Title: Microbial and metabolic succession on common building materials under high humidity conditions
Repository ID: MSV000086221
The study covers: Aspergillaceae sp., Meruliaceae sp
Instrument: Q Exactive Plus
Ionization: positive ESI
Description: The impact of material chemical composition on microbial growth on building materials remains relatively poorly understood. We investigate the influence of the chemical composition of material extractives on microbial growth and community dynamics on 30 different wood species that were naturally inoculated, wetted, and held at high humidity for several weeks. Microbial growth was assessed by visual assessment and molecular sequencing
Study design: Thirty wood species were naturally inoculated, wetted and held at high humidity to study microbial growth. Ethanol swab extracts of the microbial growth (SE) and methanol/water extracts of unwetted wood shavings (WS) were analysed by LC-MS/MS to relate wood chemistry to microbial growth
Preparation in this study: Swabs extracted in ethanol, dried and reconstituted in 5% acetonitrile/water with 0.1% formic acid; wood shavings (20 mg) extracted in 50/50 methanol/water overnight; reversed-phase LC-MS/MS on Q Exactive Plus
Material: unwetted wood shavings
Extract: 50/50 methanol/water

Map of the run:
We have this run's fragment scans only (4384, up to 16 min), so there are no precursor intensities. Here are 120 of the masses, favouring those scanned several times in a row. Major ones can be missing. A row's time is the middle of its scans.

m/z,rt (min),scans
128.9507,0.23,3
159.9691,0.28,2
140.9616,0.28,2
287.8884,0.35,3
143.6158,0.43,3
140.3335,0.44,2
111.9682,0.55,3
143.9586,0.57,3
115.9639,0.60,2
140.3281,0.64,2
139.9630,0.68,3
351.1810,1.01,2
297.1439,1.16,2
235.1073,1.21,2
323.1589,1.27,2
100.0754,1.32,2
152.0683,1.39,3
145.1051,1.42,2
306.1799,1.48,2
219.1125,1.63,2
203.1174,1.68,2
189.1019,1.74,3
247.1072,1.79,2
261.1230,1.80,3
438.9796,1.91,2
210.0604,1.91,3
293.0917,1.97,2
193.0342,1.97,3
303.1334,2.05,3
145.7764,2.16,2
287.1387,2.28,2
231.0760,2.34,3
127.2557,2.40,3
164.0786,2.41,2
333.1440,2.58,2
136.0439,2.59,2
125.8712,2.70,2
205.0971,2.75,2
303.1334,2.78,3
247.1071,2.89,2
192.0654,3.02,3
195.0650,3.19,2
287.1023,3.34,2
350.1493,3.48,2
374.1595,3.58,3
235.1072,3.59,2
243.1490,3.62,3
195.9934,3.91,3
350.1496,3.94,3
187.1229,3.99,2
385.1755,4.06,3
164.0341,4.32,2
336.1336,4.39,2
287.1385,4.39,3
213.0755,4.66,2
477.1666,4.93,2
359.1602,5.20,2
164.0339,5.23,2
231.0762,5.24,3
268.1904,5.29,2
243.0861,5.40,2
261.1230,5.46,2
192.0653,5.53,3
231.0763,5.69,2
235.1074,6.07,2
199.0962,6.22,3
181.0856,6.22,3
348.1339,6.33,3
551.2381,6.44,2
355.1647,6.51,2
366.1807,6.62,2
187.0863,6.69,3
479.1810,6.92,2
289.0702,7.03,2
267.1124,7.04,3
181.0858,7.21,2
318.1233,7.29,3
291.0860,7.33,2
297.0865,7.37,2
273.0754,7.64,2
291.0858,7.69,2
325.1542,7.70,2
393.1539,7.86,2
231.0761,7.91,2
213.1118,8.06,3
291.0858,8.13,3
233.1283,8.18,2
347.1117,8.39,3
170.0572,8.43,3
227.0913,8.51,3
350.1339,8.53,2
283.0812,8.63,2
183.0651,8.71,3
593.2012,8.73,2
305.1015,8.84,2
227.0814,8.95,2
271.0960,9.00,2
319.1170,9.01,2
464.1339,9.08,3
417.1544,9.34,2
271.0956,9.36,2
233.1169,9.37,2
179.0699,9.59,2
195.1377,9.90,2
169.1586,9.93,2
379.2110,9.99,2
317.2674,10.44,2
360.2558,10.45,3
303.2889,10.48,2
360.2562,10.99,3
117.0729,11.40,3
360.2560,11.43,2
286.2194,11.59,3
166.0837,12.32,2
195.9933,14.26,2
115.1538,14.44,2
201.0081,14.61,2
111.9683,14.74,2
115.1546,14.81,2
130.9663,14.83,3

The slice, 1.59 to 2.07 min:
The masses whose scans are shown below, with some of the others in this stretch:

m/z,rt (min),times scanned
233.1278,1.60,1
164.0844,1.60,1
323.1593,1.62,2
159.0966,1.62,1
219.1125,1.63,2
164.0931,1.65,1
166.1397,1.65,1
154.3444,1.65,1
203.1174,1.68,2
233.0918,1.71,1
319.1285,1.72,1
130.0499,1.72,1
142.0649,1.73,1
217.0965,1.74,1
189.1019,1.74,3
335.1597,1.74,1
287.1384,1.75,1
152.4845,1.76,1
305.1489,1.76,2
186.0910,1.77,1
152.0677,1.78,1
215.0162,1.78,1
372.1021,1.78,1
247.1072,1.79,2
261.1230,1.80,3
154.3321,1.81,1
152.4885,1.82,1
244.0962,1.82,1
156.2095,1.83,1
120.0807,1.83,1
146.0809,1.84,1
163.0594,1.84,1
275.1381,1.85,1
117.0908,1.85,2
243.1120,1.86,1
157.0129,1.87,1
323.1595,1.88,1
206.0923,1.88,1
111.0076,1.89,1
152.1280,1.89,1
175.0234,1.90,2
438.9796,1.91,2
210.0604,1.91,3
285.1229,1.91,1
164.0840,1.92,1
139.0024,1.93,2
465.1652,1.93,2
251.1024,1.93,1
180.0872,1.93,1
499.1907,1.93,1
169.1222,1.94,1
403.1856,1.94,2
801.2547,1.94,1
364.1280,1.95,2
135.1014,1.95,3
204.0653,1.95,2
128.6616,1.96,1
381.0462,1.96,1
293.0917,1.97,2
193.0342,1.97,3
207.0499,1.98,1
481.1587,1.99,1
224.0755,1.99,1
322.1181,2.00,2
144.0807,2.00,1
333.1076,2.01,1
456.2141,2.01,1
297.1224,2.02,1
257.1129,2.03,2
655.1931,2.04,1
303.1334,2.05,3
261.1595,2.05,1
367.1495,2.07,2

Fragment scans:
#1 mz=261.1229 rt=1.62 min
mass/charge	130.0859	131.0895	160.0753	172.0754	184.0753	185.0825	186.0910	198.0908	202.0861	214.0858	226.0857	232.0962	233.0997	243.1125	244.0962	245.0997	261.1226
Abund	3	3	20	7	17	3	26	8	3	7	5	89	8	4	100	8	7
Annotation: Level 3: related to the [M+NH4]+ ion of Piperine, O=C(C=CC=Cc1ccc2c(c1)OCO2)N1CCCCC1, with -C3H6 (-42.0470 Da). (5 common, 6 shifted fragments) Likely C14H13NO3, observed as [M+NH4]+. Treat the relationship as a lead only.
Assigned peaks:
  m/z 160.0753 C10H10NO+
  m/z 172.0754 C11H10NO+
  m/z 184.0753 C12H10NO+
  m/z 186.0910 C12H12NO+
  m/z 198.0908 C13H12NO+
  m/z 214.0858 C13H12NO2+
  m/z 226.0857 C14H12NO2+
  m/z 232.0962 C13H14NO3+
  m/z 244.0962 C14H14NO3+
  m/z 261.1226 C14H17N2O3+ precursor

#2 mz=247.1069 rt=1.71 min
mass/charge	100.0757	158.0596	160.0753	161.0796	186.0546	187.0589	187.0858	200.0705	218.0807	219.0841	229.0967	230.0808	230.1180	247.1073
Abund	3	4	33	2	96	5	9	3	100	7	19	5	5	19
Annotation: Likely formula C13H14N2O3 ([M+H]+, ion C13H15N2O3+). Estimated probability 0.97.
Chance of each structure for C13H14N2O3 [M+H]+:
  COC(=O)C1NCCc2c1[nH]c1ccc(O)cc21 0.48
  none of these 0.52
Assigned peaks:
  m/z 160.0753 C10H10NO+
  m/z 186.0546 C11H8NO2+
  m/z 187.0858 C11H11N2O+
  m/z 218.0807 C12H12NO3+
  m/z 229.0967 C13H13N2O2+
  m/z 230.0808 C13H12NO3+
  m/z 247.1073 C13H15N2O3+ precursor

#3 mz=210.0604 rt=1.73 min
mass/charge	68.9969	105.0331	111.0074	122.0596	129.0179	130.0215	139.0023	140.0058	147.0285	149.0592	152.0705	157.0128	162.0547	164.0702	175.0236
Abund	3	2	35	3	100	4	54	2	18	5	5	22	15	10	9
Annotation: [M+NH4]+ of C6H8O7, probably Citric acid, O=C(O)CC(O)(CC(=O)O)C(=O)O. Estimated probability 0.82. Likely class: Carboxylic acids and derivatives.
Chance of each structure for C6H8O7 [M+NH4]+:
  Citric acid, O=C(O)CC(O)(CC(=O)O)C(=O)O 0.82
  none of these 0.18
Assigned peaks:
  m/z 111.0074 C5H3O3+
  m/z 129.0179 C5H5O4+
  m/z 147.0285 C5H7O5+
  m/z 157.0128 C6H5O5+
  m/z 175.0236 C6H7O6+

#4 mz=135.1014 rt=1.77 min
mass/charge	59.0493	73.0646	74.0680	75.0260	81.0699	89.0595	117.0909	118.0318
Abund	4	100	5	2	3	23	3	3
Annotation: Ion formula C6H15O3+; adduct and structure open. Estimated probability 1.00.
Assigned peaks:
  m/z 73.0646 C4H9O+
  m/z 89.0595 C4H9O2+

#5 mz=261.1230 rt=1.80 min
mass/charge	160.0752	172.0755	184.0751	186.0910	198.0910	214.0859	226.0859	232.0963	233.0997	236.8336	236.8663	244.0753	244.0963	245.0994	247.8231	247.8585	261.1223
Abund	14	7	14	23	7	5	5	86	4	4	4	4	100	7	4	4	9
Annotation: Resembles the [M+NH4]+ spectrum of Piperine (O=C(C=CC=Cc1ccc2c(c1)OCO2)N1CCCCC1, m/z 303.1703); the precursor differs by -C3H6. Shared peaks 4, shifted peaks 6. That gives C14H13NO3 ([M+NH4]+). The formula is firmer than the structure.
Assigned peaks:
  m/z 160.0752 C10H10NO+
  m/z 172.0755 C11H10NO+
  m/z 184.0751 C12H10NO+
  m/z 186.0910 C12H12NO+
  m/z 198.0910 C13H12NO+
  m/z 214.0859 C13H12NO2+
  m/z 226.0859 C14H12NO2+
  m/z 232.0963 C13H14NO3+
  m/z 244.0963 C14H14NO3+
  m/z 261.1223 C14H17N2O3+ precursor

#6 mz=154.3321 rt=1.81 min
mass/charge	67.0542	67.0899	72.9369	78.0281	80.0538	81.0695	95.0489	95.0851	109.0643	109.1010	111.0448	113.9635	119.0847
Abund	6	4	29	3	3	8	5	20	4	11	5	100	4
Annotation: Unassigned.

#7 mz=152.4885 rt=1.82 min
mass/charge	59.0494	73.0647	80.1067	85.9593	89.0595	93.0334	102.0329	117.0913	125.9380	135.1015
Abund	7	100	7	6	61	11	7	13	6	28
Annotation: Not annotated.

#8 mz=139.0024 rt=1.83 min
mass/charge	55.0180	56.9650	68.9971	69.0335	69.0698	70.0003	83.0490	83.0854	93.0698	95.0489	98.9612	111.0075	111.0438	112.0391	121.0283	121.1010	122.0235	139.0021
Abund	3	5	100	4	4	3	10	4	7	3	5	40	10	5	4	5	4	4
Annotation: Ion formula C6H3O4+; adduct and structure open. Possibly formed in the source. Estimated probability 0.99.
Assigned peaks:
  m/z 68.9971 C3HO2+
  m/z 111.0075 C5H3O3+
  m/z 139.0021 C6H3O4+ precursor

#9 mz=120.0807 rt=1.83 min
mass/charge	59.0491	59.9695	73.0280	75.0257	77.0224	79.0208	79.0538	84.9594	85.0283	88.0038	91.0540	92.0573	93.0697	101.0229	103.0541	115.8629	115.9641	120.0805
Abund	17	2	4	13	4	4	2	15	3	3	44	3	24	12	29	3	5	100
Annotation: Ion formula C8H10N+; adduct and structure open. Estimated probability 1.00.
Assigned peaks:
  m/z 79.0538 C6H7+
  m/z 91.0540 C7H7+
  m/z 93.0697 C7H9+
  m/z 103.0541 C8H7+
  m/z 120.0805 C8H10N+ precursor

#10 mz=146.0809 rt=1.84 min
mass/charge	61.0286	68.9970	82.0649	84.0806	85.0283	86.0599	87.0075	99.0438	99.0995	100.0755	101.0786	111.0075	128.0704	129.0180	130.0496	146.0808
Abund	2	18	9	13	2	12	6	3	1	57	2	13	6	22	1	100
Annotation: Likely formula C6H11NO3 ([M+H]+, ion C6H12NO3+). Estimated probability 0.96. Likely class: Carboxylic acids and derivatives.
Assigned peaks:
  m/z 68.9970 C3HO2+
  m/z 82.0649 C5H8N+
  m/z 84.0806 C5H10N+
  m/z 85.0283 C4H5O2+
  m/z 86.0599 C4H8NO+
  m/z 87.0075 C3H3O3+
  m/z 99.0438 C5H7O2+
  m/z 100.0755 C5H10NO+
  m/z 128.0704 C6H10NO2+
  m/z 146.0808 C6H12NO3+ precursor

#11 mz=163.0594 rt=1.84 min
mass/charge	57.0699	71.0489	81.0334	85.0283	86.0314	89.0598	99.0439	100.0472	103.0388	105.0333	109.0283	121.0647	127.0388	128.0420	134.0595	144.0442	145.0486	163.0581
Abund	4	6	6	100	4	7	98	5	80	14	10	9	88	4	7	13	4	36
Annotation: Ion formula C6H11O5+; adduct and structure open. Estimated probability 1.00.
Assigned peaks:
  m/z 71.0489 C4H7O+
  m/z 81.0334 C5H5O+
  m/z 85.0283 C4H5O2+
  m/z 89.0598 C4H9O2+
  m/z 99.0439 C5H7O2+
  m/z 103.0388 C4H7O3+
  m/z 109.0283 C6H5O2+
  m/z 127.0388 C6H7O3+
  m/z 163.0581 C6H11O5+ precursor

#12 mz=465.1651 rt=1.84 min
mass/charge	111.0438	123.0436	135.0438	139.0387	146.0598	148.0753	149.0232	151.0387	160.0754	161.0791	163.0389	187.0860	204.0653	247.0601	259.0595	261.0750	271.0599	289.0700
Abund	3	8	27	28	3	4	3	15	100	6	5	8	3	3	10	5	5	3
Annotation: Ion formula probably C25H25N2O7+. Estimated probability 0.85.
Assigned peaks:
  m/z 123.0436 C7H7O2+
  m/z 135.0438 C8H7O2+
  m/z 139.0387 C7H7O3+
  m/z 151.0387 C8H7O3+
  m/z 160.0754 C10H10NO+
  m/z 163.0389 C9H7O3+
  m/z 187.0860 C11H11N2O+
  m/z 259.0595 C14H11O5+
  m/z 261.0750 C14H13O5+
  m/z 271.0599 C15H11O5+

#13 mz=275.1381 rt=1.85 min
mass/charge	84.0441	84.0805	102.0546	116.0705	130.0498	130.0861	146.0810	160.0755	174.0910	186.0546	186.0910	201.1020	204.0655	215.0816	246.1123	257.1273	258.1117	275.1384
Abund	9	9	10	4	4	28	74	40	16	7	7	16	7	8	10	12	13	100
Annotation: Likely formula C15H18N2O3 ([M+H]+, ion C15H19N2O3+). Estimated probability 0.89.
Chance of each structure for C15H18N2O3 [M+H]+:
  CC(=O)CCC(=O)NCCc1c[nH]c2ccc(O)cc12 (in silico) 0.12
  O=C(O)C1CCCN1CCc1c[nH]c2ccc(O)cc12 (in silico) 0.03
  none of these 0.85
Assigned peaks:
  m/z 84.0441 C4H6NO+
  m/z 84.0805 C5H10N+
  m/z 102.0546 C4H8NO2+
  m/z 116.0705 C5H10NO2+
  m/z 130.0498 C5H8NO3+
  m/z 130.0861 C6H12NO2+
  m/z 146.0810 C6H12NO3+
  m/z 160.0755 C10H10NO+
  m/z 174.0910 C11H12NO+
  m/z 186.0546 C11H8NO2+
  m/z 186.0910 C12H12NO+
  m/z 201.1020 C12H13N2O+
  m/z 204.0655 C11H10NO3+
  m/z 215.0816 C12H11N2O2+
  m/z 246.1123 C14H16NO3+
  m/z 257.1273 C15H17N2O2+
  m/z 258.1117 C15H16NO3+
  m/z 275.1384 C15H19N2O3+ precursor

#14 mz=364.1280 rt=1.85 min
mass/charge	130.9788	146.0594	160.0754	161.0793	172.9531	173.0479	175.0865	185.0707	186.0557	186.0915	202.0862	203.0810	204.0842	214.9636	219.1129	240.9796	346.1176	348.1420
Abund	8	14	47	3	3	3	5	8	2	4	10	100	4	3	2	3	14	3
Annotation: Ion formula probably C20H18N3O4+. Estimated probability 0.65.
Assigned peaks:
  m/z 146.0594 C9H8NO+
  m/z 160.0754 C10H10NO+
  m/z 175.0865 C10H11N2O+
  m/z 185.0707 C11H9N2O+
  m/z 186.0915 C12H12NO+
  m/z 202.0862 C12H12NO2+
  m/z 203.0810 C11H11N2O2+
  m/z 346.1176 C20H16N3O3+

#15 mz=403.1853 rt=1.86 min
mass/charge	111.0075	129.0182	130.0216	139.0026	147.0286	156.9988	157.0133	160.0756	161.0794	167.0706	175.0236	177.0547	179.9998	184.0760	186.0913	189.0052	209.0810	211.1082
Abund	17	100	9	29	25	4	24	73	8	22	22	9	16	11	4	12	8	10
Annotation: Ion formula probably C21H27N2O6+. A better scan would help confirm this. Estimated probability 0.82.
Assigned peaks:
  m/z 111.0075 C5H3O3+
  m/z 129.0182 C5H5O4+
  m/z 147.0286 C5H7O5+
  m/z 157.0133 C6H5O5+
  m/z 160.0756 C10H10NO+
  m/z 167.0706 C9H11O3+
  m/z 175.0236 C6H7O6+
  m/z 177.0547 C10H9O3+
  m/z 184.0760 C12H10NO+
  m/z 186.0913 C12H12NO+
  m/z 209.0810 C11H13O4+
  m/z 211.1082 C10H15N2O3+

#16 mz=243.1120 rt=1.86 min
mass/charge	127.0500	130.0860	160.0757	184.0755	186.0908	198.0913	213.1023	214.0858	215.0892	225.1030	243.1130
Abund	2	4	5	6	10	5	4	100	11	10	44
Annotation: Ion formula C14H15N2O2+; adduct and structure open. Estimated probability 0.97.
Assigned peaks:
  m/z 160.0757 C10H10NO+
  m/z 184.0755 C12H10NO+
  m/z 186.0908 C12H12NO+
  m/z 198.0913 C13H12NO+
  m/z 214.0858 C13H12NO2+
  m/z 225.1030 C14H13N2O+
  m/z 243.1130 C14H15N2O2+ precursor

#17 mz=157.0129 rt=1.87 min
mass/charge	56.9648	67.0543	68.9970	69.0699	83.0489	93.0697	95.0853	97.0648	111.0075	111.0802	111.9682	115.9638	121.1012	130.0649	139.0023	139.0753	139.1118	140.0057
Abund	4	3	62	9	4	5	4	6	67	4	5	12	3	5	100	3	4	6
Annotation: Elutes with scan 3, and together they fit one molecule, C6H8O7, as [M+NH4]+ there and [M+H-2H2O]+ here. So this ion is probably C6H5O5+.
Assigned peaks:
  m/z 68.9970 C3HO2+
  m/z 111.0075 C5H3O3+

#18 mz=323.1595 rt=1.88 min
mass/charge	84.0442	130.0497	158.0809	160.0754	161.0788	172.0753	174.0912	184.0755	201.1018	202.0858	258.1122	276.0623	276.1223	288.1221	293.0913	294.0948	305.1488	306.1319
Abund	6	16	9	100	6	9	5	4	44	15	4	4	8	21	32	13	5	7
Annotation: Likely formula C16H22N2O5 ([M+H]+, ion C16H23N2O5+). Estimated probability 0.92.
Chance of each structure for C16H22N2O5 [M+H]+:
  CC1OC(NCCc2c[nH]c3ccc(O)cc23)C(O)C(O)C1O (in silico) 0.07
  CC1OC(O)C(NCCc2c[nH]c3ccc(O)cc23)C(O)C1O (in silico) 0.05
  none of these 0.88
Assigned peaks:
  m/z 84.0442 C4H6NO+
  m/z 130.0497 C5H8NO3+
  m/z 158.0809 C7H12NO3+
  m/z 160.0754 C10H10NO+
  m/z 172.0753 C11H10NO+
  m/z 174.0912 C11H12NO+
  m/z 201.1018 C12H13N2O+
  m/z 202.0858 C12H12NO2+
  m/z 258.1122 C15H16NO3+
  m/z 276.1223 C15H18NO4+
  m/z 288.1221 C16H18NO4+
  m/z 305.1488 C16H21N2O4+
  m/z 306.1319 C16H20NO5+

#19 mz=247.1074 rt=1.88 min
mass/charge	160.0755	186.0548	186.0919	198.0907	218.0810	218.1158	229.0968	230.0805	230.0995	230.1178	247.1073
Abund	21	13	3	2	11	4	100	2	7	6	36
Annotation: Likely formula C13H14N2O3 ([M+H]+, ion C13H15N2O3+). Estimated probability 0.95. Likely class: Harmala alkaloids.
Chance of each structure for C13H14N2O3 [M+H]+:
  O=C(O)CC1NCCc2c1[nH]c1ccc(O)cc21 (in silico) 0.19
  CC(=O)C(=O)NCCc1c[nH]c2ccc(O)cc12 (in silico) 0.04
  none of these 0.77
Assigned peaks:
  m/z 160.0755 C10H10NO+
  m/z 186.0548 C11H8NO2+
  m/z 218.0810 C12H12NO3+
  m/z 229.0968 C13H13N2O2+
  m/z 247.1073 C13H15N2O3+ precursor

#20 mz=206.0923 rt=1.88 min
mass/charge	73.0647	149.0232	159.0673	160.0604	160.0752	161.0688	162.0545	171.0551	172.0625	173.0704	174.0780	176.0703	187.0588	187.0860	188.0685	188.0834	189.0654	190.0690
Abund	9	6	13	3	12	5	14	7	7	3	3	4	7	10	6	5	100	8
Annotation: Likely formula C10H11N3O2 ([M+H]+, ion C10H12N3O2+). Estimated probability 0.80.
Assigned peaks:
  m/z 73.0647 C4H9O+
  m/z 162.0545 C9H8NO2+
  m/z 171.0551 C10H7N2O+
  m/z 189.0654 C10H9N2O2+

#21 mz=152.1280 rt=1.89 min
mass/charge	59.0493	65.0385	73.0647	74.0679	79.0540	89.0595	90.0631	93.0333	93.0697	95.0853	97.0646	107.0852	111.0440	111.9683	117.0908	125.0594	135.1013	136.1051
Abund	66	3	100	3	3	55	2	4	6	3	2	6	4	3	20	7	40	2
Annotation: Likely formula C6H14O3 ([M+NH4]+, ion C6H18NO3+). Estimated probability 0.92. Likely class: Organooxygen compounds.
Assigned peaks:
  m/z 59.0493 C3H7O+
  m/z 73.0647 C4H9O+
  m/z 89.0595 C4H9O2+
  m/z 117.0908 C6H13O2+
  m/z 135.1013 C6H15O3+

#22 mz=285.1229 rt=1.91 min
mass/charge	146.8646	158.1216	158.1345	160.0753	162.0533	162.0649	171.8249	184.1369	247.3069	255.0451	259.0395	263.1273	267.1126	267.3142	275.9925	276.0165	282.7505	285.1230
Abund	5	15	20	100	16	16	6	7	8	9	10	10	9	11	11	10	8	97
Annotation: Ion formula probably C16H17N2O3+. Estimated probability 0.68.
Assigned peaks:
  m/z 160.0753 C10H10NO+
  m/z 267.1126 C16H15N2O2+
  m/z 285.1230 C16H17N2O3+ precursor

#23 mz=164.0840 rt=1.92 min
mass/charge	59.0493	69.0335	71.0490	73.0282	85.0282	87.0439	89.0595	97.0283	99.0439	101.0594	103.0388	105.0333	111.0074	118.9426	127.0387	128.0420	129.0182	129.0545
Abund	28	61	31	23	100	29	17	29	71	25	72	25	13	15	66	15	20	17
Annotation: Fragments with one fitting formula: 99.0439 C5H7O2+, 97.0283 C5H5O2+, 85.0282 C4H5O2+, 71.0490 C4H7O+, 59.0493 C3H7O+.

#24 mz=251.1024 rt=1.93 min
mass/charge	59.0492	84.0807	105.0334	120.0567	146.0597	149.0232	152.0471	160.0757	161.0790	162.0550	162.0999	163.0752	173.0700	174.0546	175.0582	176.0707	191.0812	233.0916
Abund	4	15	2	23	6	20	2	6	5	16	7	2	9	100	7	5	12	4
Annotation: Likely formula C12H14N2O4 ([M+H]+, ion C12H15N2O4+). Estimated probability 0.74.
Assigned peaks:
  m/z 59.0492 C3H7O+
  m/z 84.0807 C5H10N+
  m/z 120.0567 C8H8O+•
  m/z 146.0597 C9H8NO+
  m/z 149.0232 C8H5O3+
  m/z 160.0757 C10H10NO+
  m/z 162.0550 C9H8NO2+
  m/z 173.0700 C10H9N2O+
  m/z 174.0546 C10H8NO2+
  m/z 176.0707 C10H10NO2+
  m/z 191.0812 C10H11N2O2+
  m/z 233.0916 C12H13N2O3+

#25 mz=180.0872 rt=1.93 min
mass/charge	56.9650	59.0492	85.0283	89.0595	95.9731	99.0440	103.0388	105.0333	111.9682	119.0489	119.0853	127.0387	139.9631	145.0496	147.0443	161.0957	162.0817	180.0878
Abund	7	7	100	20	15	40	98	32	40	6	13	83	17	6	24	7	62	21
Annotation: Likely formula C6H10O5 ([M+NH4]+, ion C6H14NO5+). Estimated probability 0.99.
Chance of each structure for C6H10O5 [M+NH4]+:
  Meglutol, CC(O)(CC(=O)O)CC(=O)O 0.13
  3-Hydroxyadipic acid, O=C(O)CCC(O)CC(=O)O 0.04
  none of these 0.83
Assigned peaks:
  m/z 59.0492 C3H7O+
  m/z 85.0283 C4H5O2+
  m/z 89.0595 C4H9O2+
  m/z 99.0440 C5H7O2+
  m/z 103.0388 C4H7O3+
  m/z 127.0387 C6H7O3+
  m/z 145.0496 C6H9O4+
  m/z 180.0878 C6H14NO5+ precursor

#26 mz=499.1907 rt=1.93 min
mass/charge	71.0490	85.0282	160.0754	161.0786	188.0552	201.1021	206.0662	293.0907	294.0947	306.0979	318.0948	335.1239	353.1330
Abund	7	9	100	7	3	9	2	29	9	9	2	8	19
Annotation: Neutral losses: C6H10O4 to 353.1330. Fragments with one fitting formula: 85.0282 C4H5O2+, 71.0490 C4H7O+.

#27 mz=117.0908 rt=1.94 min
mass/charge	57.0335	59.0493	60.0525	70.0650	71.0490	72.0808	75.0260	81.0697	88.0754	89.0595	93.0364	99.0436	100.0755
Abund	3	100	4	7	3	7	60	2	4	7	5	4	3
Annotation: Ion formula C6H13O2+; adduct and structure open. Estimated probability 0.99.
Assigned peaks:
  m/z 59.0493 C3H7O+
  m/z 89.0595 C4H9O2+

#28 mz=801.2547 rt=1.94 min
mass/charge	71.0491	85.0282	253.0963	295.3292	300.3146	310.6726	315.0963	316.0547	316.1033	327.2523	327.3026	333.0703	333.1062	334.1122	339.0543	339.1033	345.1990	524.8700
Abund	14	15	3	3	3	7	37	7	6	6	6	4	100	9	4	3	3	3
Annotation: Fragments with one fitting formula: 85.0282 C4H5O2+, 71.0491 C4H7O+.

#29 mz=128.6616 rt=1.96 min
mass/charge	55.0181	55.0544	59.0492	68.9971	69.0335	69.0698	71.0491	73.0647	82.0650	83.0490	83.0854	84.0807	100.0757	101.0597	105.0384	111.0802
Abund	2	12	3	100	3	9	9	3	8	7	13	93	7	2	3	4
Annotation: No annotation.

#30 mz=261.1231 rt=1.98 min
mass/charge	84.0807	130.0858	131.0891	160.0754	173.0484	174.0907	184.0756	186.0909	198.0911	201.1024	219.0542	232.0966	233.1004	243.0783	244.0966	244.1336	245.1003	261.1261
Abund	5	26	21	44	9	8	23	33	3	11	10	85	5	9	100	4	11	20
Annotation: Likely formula C14H16N2O3 ([M+H]+, ion C14H17N2O3+). Estimated probability 0.94. Likely class: Harmala alkaloids.
Chance of each structure for C14H16N2O3 [M+H]+:
  O=C(O)CCC1NCCc2c1[nH]c1ccc(O)cc21 (in silico) 0.15
  COC(=O)C1(C)NCCc2c1[nH]c1ccc(O)cc21 0.05
  none of these 0.80
Assigned peaks:
  m/z 84.0807 C5H10N+
  m/z 130.0858 C6H12NO2+
  m/z 160.0754 C10H10NO+
  m/z 174.0907 C11H12NO+
  m/z 184.0756 C12H10NO+
  m/z 186.0909 C12H12NO+
  m/z 201.1024 C12H13N2O+
  m/z 232.0966 C13H14NO3+
  m/z 244.0966 C14H14NO3+
  m/z 261.1261 C14H17N2O3+ precursor

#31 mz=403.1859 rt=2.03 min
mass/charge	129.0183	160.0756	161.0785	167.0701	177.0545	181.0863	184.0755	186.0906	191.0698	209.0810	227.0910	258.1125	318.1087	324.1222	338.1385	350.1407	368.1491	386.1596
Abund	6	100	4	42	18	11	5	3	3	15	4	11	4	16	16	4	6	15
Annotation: Ion formula probably C21H27N2O6+. Estimated probability 0.88.
Assigned peaks:
  m/z 129.0183 C5H5O4+
  m/z 160.0756 C10H10NO+
  m/z 167.0701 C9H11O3+
  m/z 177.0545 C10H9O3+
  m/z 181.0863 C10H13O3+
  m/z 184.0755 C12H10NO+
  m/z 209.0810 C11H13O4+
  m/z 258.1125 C15H16NO3+
  m/z 324.1222 C19H18NO4+
  m/z 338.1385 C20H20NO4+
  m/z 368.1491 C21H22NO5+
  m/z 386.1596 C21H24NO6+

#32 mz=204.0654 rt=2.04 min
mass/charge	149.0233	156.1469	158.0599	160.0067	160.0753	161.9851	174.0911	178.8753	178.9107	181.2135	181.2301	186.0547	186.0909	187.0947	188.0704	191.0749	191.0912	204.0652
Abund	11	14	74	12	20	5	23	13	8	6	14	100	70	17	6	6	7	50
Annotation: Likely formula C11H9NO3 ([M+H]+, ion C11H10NO3+). Estimated probability 0.81.
Assigned peaks:
  m/z 149.0233 C8H5O3+
  m/z 158.0599 C10H8NO+
  m/z 160.0753 C10H10NO+
  m/z 186.0547 C11H8NO2+
  m/z 204.0652 C11H10NO3+ precursor

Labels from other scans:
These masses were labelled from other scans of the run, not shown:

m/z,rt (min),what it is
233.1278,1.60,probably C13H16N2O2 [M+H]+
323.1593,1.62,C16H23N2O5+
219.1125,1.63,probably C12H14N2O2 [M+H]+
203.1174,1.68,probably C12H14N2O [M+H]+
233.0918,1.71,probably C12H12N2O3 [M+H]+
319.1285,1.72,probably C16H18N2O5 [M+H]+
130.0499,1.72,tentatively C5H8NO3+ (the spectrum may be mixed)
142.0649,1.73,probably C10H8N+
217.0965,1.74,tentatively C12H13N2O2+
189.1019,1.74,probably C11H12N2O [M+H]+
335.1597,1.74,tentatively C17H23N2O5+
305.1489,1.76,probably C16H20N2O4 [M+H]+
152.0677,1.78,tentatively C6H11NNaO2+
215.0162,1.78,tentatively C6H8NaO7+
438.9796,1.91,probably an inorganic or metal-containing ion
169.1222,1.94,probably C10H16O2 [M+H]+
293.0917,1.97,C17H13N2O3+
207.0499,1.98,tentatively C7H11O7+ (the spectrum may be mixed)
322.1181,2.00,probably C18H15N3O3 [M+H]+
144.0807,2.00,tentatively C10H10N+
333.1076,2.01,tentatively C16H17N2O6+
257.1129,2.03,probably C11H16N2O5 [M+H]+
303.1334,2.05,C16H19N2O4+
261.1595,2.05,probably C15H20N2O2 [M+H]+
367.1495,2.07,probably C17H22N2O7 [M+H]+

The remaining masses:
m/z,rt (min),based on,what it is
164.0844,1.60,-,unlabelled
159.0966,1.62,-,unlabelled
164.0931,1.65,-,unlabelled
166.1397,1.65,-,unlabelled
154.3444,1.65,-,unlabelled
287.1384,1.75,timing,probably [M+H-H2O]+ of the molecule that gives 305.1489 (C16H20N2O4)
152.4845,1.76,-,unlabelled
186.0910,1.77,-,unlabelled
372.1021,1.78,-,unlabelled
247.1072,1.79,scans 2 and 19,probably C13H14N2O3 [M+H]+
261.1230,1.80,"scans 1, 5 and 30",probably C14H13NO3 [M+NH4]+
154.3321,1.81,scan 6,unlabelled
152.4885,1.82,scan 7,unlabelled
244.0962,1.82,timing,probably [M+H]+ of the molecule that gives 261.1230 (C14H13NO3)
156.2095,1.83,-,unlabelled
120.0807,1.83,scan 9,C8H10N+
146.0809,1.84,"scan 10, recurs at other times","probably C6H11NO3 [M+H]+ (perhaps background, or a peak's tail)"
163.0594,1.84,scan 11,C6H11O5+
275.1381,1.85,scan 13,probably C15H18N2O3 [M+H]+
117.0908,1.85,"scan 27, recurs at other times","C6H13O2+ (perhaps background, or a peak's tail)"
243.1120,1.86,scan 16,C14H15N2O2+
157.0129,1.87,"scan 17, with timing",probably [M+H-2H2O]+ of the molecule that gives 210.0604 (likely Citric acid)
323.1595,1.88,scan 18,probably C16H22N2O5 [M+H]+
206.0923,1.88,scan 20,probably C10H11N3O2 [M+H]+
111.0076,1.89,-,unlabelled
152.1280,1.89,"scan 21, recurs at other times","probably C6H14O3 [M+NH4]+ (perhaps background, or a peak's tail)"
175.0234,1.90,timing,probably [M+H-H2O]+ of the molecule that gives 210.0604 (likely Citric acid)
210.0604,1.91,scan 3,"likely Citric acid, C6H8O7 [M+NH4]+"
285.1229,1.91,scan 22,tentatively C16H17N2O3+
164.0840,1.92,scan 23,unlabelled
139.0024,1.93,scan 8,C6H3O4+
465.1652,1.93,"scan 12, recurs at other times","tentatively C25H25N2O7+ (perhaps background, or a peak's tail)"
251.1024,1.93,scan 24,probably C12H14N2O4 [M+H]+
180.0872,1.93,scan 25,probably C6H10O5 [M+NH4]+
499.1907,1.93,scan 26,unlabelled
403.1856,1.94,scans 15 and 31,tentatively C21H27N2O6+
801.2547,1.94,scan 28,unlabelled
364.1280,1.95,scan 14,tentatively C20H18N3O4+
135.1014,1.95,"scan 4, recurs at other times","C6H15O3+ (perhaps background, or a peak's tail)"
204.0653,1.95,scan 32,probably C11H9NO3 [M+H]+
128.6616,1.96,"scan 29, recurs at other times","unlabelled (perhaps background, or a peak's tail)"
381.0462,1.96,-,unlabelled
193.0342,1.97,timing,probably [M+H]+ of the molecule that gives 210.0604 (likely Citric acid)
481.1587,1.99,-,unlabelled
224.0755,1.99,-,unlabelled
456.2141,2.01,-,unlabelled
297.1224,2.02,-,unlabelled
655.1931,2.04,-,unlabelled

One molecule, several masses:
- At 1.76 min, 2 masses probably come from one molecule, C16H20N2O4: 305.1489 [M+H]+ and 287.1384 [M+H-H2O]+.
- At 1.80 min, 2 masses probably come from one molecule, C14H13NO3: 261.1230 [M+NH4]+ and 244.0962 [M+H]+.
- At 1.91 min, 4 masses probably come from one molecule, likely Citric acid (C6H8O7): 210.0604 [M+NH4]+, 193.0342 [M+H]+, 175.0234 [M+H-H2O]+ and 157.0129 [M+H-2H2O]+.